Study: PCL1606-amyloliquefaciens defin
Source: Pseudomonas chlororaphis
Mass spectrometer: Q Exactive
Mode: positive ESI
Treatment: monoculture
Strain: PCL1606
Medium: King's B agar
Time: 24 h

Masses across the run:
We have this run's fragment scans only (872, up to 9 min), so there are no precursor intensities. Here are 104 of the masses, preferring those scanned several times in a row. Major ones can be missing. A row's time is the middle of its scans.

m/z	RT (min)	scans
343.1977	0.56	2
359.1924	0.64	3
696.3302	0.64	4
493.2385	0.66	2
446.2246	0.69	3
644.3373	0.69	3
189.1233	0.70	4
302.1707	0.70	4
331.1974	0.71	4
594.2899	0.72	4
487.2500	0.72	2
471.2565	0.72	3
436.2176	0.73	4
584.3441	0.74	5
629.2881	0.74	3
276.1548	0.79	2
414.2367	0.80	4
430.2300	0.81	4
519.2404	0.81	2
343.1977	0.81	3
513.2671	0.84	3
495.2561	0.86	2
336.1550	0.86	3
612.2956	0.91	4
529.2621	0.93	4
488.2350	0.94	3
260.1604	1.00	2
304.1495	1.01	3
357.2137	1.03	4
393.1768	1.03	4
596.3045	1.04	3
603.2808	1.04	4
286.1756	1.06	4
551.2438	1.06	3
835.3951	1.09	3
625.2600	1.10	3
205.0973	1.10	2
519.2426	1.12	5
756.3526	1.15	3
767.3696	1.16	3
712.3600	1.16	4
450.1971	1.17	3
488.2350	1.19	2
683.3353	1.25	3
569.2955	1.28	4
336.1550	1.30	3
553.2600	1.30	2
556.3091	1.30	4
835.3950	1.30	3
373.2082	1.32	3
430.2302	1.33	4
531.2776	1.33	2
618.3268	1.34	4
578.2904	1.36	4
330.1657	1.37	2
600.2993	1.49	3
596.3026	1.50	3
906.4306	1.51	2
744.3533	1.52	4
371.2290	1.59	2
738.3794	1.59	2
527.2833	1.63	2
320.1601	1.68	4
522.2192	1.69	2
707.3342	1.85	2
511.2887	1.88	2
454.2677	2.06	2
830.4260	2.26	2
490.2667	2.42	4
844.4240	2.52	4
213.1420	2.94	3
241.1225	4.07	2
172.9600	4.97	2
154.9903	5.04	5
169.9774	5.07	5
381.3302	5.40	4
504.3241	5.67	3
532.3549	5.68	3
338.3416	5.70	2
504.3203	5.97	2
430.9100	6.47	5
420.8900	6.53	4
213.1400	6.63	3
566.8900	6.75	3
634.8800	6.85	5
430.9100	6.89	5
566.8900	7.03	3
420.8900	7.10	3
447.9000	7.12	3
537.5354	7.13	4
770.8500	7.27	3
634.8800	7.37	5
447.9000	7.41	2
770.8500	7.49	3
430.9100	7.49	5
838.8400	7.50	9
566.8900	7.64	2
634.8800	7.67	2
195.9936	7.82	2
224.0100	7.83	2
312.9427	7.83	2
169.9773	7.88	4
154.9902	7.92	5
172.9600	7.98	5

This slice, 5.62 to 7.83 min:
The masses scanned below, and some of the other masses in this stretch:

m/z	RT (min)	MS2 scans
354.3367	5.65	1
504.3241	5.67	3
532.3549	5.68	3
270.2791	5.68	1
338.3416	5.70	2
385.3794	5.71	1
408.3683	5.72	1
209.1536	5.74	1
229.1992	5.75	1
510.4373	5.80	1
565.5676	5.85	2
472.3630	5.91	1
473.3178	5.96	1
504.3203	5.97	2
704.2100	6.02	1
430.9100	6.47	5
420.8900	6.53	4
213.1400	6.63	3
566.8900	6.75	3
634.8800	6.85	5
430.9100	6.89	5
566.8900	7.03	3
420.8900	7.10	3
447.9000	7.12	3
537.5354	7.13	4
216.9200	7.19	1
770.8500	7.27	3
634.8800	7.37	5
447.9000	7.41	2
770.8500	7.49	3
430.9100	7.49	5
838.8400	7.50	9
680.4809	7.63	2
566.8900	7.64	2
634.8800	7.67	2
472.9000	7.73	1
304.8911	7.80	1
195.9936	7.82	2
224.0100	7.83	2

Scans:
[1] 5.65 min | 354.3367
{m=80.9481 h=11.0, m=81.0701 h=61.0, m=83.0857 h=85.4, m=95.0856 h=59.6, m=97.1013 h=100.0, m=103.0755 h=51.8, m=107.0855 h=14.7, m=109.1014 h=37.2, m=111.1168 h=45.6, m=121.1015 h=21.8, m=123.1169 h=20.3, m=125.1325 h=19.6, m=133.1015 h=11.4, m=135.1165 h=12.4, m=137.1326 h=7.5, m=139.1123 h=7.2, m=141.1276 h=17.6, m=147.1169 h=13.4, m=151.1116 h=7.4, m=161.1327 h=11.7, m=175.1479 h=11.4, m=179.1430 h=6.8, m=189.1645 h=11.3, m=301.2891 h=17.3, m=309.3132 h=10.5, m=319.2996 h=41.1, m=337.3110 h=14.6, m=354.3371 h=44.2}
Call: The ion is C22H44NO2+. Estimated probability 0.96.
Fragment ions: 81.0701: C6H9+; 83.0857: C6H11+; 95.0856: C7H11+; 97.1013: C7H13+; 103.0755: C5H11O2+; 107.0855: C8H11+; 109.1014: C8H13+; 111.1168: C8H15+; 121.1015: C9H13+; 123.1169: C9H15+; 125.1325: C9H17+; 133.1015: C10H13+; 135.1165: C10H15+; 137.1326: C10H17+; 139.1123: C9H15O+; 141.1276: C9H17O+; 147.1169: C11H15+; 151.1116: C10H15O+; 161.1327: C12H17+; 175.1479: C13H19+; 179.1430: C12H19O+; 189.1645: C14H21+; 301.2891: C22H37+; 319.2996: C22H39O+; 337.3110: C22H41O2+; 354.3371: C22H44NO2+ precursor

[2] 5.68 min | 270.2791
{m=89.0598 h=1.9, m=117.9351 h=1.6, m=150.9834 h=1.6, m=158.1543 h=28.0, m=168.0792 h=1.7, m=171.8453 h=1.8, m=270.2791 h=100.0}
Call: The ion is C17H36NO+. Estimated probability 0.94.
Fragment ions: 158.1543: C9H20NO+; 270.2791: C17H36NO+ precursor

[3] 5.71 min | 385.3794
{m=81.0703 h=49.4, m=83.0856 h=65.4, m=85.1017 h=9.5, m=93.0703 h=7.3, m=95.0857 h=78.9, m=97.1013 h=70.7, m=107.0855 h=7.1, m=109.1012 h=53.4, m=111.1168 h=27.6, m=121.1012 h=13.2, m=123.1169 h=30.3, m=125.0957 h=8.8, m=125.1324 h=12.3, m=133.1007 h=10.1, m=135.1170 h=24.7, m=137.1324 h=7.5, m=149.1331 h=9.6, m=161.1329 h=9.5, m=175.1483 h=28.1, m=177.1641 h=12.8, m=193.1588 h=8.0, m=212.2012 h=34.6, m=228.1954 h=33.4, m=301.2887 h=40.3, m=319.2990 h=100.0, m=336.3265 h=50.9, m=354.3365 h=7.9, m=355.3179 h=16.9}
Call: Fragments with one fitting formula: 161.1329 C12H17+, 149.1331 C11H17+, 137.1324 C10H17+, 135.1170 C10H15+, 133.1007 C10H13+, 125.1324 C9H17+, 123.1169 C9H15+, 121.1012 C9H13+, 111.1168 C8H15+, 109.1012 C8H13+, 107.0855 C8H11+, 97.1013 C7H13+, 95.0857 C7H11+, 93.0703 C7H9+, 85.1017 C6H13+, 83.0856 C6H11+, 81.0703 C6H9+. Candidate ion formulas, none certain: C23H49N2O2+, score 0.37.

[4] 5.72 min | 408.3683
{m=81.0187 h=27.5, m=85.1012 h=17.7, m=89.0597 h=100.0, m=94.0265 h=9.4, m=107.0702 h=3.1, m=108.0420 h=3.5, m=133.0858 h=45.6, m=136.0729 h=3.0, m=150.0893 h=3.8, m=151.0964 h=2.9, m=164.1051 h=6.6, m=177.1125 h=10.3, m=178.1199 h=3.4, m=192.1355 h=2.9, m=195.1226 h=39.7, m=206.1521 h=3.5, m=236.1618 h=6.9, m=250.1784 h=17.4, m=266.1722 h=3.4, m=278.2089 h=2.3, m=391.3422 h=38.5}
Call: C22H50NO5+; most likely C22H46O5 as [M+NH4]+. No structure assigned. Estimated probability 0.93.
Ranked candidates for C22H46O5 [M+NH4]+: 2-[2-[2-(2-tetradecoxyethoxy)ethoxy]ethoxy]ethanol, CCCCCCCCCCCCCCOCCOCCOCCOCCO: 41%; something else: 59%
Fragment ions: 85.1012: C6H13+; 195.1226: C8H19O5+; 391.3422: C22H47O5+

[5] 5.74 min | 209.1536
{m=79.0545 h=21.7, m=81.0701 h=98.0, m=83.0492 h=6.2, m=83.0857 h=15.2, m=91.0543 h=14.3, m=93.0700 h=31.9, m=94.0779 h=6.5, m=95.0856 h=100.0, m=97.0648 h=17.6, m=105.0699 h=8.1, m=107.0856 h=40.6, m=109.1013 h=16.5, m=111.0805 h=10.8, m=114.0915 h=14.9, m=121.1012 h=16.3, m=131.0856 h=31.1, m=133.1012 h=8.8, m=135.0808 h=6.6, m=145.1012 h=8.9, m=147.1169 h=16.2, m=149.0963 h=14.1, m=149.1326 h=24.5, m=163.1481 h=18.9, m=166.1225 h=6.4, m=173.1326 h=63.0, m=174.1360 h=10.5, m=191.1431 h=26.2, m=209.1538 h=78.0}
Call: The ion is C13H21O2+. Estimated probability 1.00.
Fragment ions: 79.0545: C6H7+; 81.0701: C6H9+; 83.0492: C5H7O+; 83.0857: C6H11+; 91.0543: C7H7+; 93.0700: C7H9+; 95.0856: C7H11+; 97.0648: C6H9O+; 105.0699: C8H9+; 107.0856: C8H11+; 109.1013: C8H13+; 111.0805: C7H11O+; 121.1012: C9H13+; 131.0856: C10H11+; 133.1012: C10H13+; 135.0808: C9H11O+; 145.1012: C11H13+; 147.1169: C11H15+; 149.0963: C10H13O+; 149.1326: C11H17+; 163.1481: C12H19+; 173.1326: C13H17+; 191.1431: C13H19O+; 209.1538: C13H21O2+ precursor

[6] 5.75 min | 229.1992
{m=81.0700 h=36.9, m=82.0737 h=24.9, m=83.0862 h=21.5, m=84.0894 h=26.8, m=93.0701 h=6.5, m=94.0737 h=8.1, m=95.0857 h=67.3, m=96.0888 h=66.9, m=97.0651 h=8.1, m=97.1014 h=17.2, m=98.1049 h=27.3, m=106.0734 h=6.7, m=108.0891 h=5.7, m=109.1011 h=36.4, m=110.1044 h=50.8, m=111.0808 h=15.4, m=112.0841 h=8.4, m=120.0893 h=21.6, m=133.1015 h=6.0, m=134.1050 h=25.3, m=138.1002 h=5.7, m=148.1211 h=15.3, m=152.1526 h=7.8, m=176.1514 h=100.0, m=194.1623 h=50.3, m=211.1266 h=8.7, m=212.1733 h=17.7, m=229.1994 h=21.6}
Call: The ion is C13H26NO2+. The selected precursor is its M+1 isotope peak.

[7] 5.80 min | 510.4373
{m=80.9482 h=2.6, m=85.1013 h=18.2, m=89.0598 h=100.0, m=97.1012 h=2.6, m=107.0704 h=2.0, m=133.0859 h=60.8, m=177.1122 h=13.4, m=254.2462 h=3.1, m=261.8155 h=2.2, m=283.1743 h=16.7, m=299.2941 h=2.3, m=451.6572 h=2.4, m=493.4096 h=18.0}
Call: C27H60NO7+; most likely C27H56O7 as [M+NH4]+. No structure assigned. Estimated probability 0.97.
Ranked candidates for C27H56O7 [M+NH4]+: CCCCCCCCCCCCCCCOCCOCCOCCOCCOCCOCCO: 50%; something else: 50%
Fragment ions: 85.1013: C6H13+; 283.1743: C12H27O7+; 493.4096: C27H57O7+

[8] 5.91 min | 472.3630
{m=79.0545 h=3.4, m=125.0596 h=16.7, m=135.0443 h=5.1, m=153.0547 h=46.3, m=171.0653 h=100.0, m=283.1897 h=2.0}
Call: C26H50NO6+; most likely C26H46O6 as [M+NH4]+. No structure assigned. Estimated probability 0.93.
Fragment ions: 125.0596: C7H9O2+; 135.0443: C8H7O2+; 153.0547: C8H9O3+; 171.0653: C8H11O4+

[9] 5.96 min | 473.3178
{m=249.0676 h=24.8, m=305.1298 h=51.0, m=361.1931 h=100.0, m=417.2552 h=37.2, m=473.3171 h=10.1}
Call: C29H46O3P+; most likely C29H45O3P as [M+H]+. No structure assigned. Estimated probability 0.92.
Ranked candidates for C29H45O3P [M+H]+: CC(C)(C)c1ccc(OP(C)(=O)Oc2ccc(C(C)(C)C)cc2C(C)(C)C)c(C(C)(C)C)c1: 25%; bis(2,4-ditert-butylphenyl) methyl phosphite, COP(Oc1ccc(C(C)(C)C)cc1C(C)(C)C)Oc1ccc(C(C)(C)C)cc1C(C)(C)C: 14%; Cc1cc(C(C)(C)C)c(OP(O)Oc2ccc(C(C)(C)C)cc2C(C)(C)C)c(C(C)(C)C)c1: 11%; something else: 50%
Fragment ions: 249.0676: C13H14O3P+; 305.1298: C17H22O3P+; 361.1931: C21H30O3P+; 417.2552: C25H38O3P+; 473.3171: C29H46O3P+ precursor

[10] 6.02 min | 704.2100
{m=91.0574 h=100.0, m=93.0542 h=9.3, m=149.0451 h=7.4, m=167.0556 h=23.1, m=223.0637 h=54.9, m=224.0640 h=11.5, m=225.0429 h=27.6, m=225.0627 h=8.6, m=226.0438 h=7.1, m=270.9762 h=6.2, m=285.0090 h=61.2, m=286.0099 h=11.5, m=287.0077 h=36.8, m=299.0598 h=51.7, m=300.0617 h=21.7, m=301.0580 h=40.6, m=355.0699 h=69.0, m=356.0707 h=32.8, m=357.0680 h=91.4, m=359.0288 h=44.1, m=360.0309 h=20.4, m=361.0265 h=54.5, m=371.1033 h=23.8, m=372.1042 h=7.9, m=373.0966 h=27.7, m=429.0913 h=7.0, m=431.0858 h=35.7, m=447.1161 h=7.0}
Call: Fragments with one fitting formula: 93.0542 C3H9O3+.

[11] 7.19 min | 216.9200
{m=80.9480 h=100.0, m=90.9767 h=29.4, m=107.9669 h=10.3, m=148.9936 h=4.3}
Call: Reads as inorganic or metal-containing ion. Estimated probability 0.65.

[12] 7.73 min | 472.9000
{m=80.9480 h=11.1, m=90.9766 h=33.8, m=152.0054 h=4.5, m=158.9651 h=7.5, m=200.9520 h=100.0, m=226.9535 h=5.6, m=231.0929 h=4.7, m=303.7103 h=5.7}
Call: Reads as inorganic or metal-containing ion. Estimated probability 0.80.

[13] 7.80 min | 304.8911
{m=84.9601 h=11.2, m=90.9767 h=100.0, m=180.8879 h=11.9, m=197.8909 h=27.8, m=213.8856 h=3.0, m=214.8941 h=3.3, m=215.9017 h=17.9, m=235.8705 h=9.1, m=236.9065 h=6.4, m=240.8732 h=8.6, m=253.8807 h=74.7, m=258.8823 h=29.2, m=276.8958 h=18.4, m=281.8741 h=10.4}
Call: Reads as inorganic or metal-containing ion. Estimated probability 0.80.

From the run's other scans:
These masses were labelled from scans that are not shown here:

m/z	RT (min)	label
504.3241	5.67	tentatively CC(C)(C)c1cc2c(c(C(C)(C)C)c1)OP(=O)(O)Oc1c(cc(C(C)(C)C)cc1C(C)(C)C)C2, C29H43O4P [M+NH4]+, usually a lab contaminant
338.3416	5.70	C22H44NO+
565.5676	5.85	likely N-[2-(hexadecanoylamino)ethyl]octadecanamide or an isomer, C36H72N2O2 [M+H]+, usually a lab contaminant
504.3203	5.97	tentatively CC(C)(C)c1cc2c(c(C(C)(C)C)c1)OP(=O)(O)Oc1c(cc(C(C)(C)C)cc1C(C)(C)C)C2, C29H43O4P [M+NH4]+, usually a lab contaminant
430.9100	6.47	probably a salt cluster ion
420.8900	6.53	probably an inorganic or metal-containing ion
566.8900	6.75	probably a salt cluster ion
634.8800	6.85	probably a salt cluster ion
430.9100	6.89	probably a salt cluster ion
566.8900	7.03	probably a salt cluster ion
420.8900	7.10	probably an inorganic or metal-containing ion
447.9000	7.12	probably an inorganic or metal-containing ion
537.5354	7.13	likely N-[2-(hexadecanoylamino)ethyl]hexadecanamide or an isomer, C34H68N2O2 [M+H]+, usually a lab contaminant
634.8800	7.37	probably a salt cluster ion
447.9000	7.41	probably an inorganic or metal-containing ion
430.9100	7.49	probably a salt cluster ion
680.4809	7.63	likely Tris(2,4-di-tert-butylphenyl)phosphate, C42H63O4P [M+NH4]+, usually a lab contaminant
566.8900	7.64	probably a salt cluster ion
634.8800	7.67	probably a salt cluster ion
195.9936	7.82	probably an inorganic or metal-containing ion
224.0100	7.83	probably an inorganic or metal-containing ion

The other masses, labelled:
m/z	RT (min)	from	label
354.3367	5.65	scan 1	C22H44NO2+
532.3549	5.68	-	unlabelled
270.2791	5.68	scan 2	C17H36NO+
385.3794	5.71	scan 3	unlabelled
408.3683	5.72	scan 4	probably C22H46O5 [M+NH4]+, in a PEG-type series, so probably a contaminant
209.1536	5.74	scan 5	C13H21O2+
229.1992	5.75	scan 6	perhaps an isotope peak of C13H26NO2+
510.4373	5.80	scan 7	probably C27H56O7 [M+NH4]+
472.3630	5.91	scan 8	probably C26H46O6 [M+NH4]+
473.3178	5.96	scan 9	probably C29H45O3P [M+H]+
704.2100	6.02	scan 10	unlabelled
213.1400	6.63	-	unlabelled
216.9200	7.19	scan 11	probably an inorganic or metal-containing ion
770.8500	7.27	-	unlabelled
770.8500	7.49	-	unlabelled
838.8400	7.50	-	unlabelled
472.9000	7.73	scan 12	probably an inorganic or metal-containing ion
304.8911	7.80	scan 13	probably an inorganic or metal-containing ion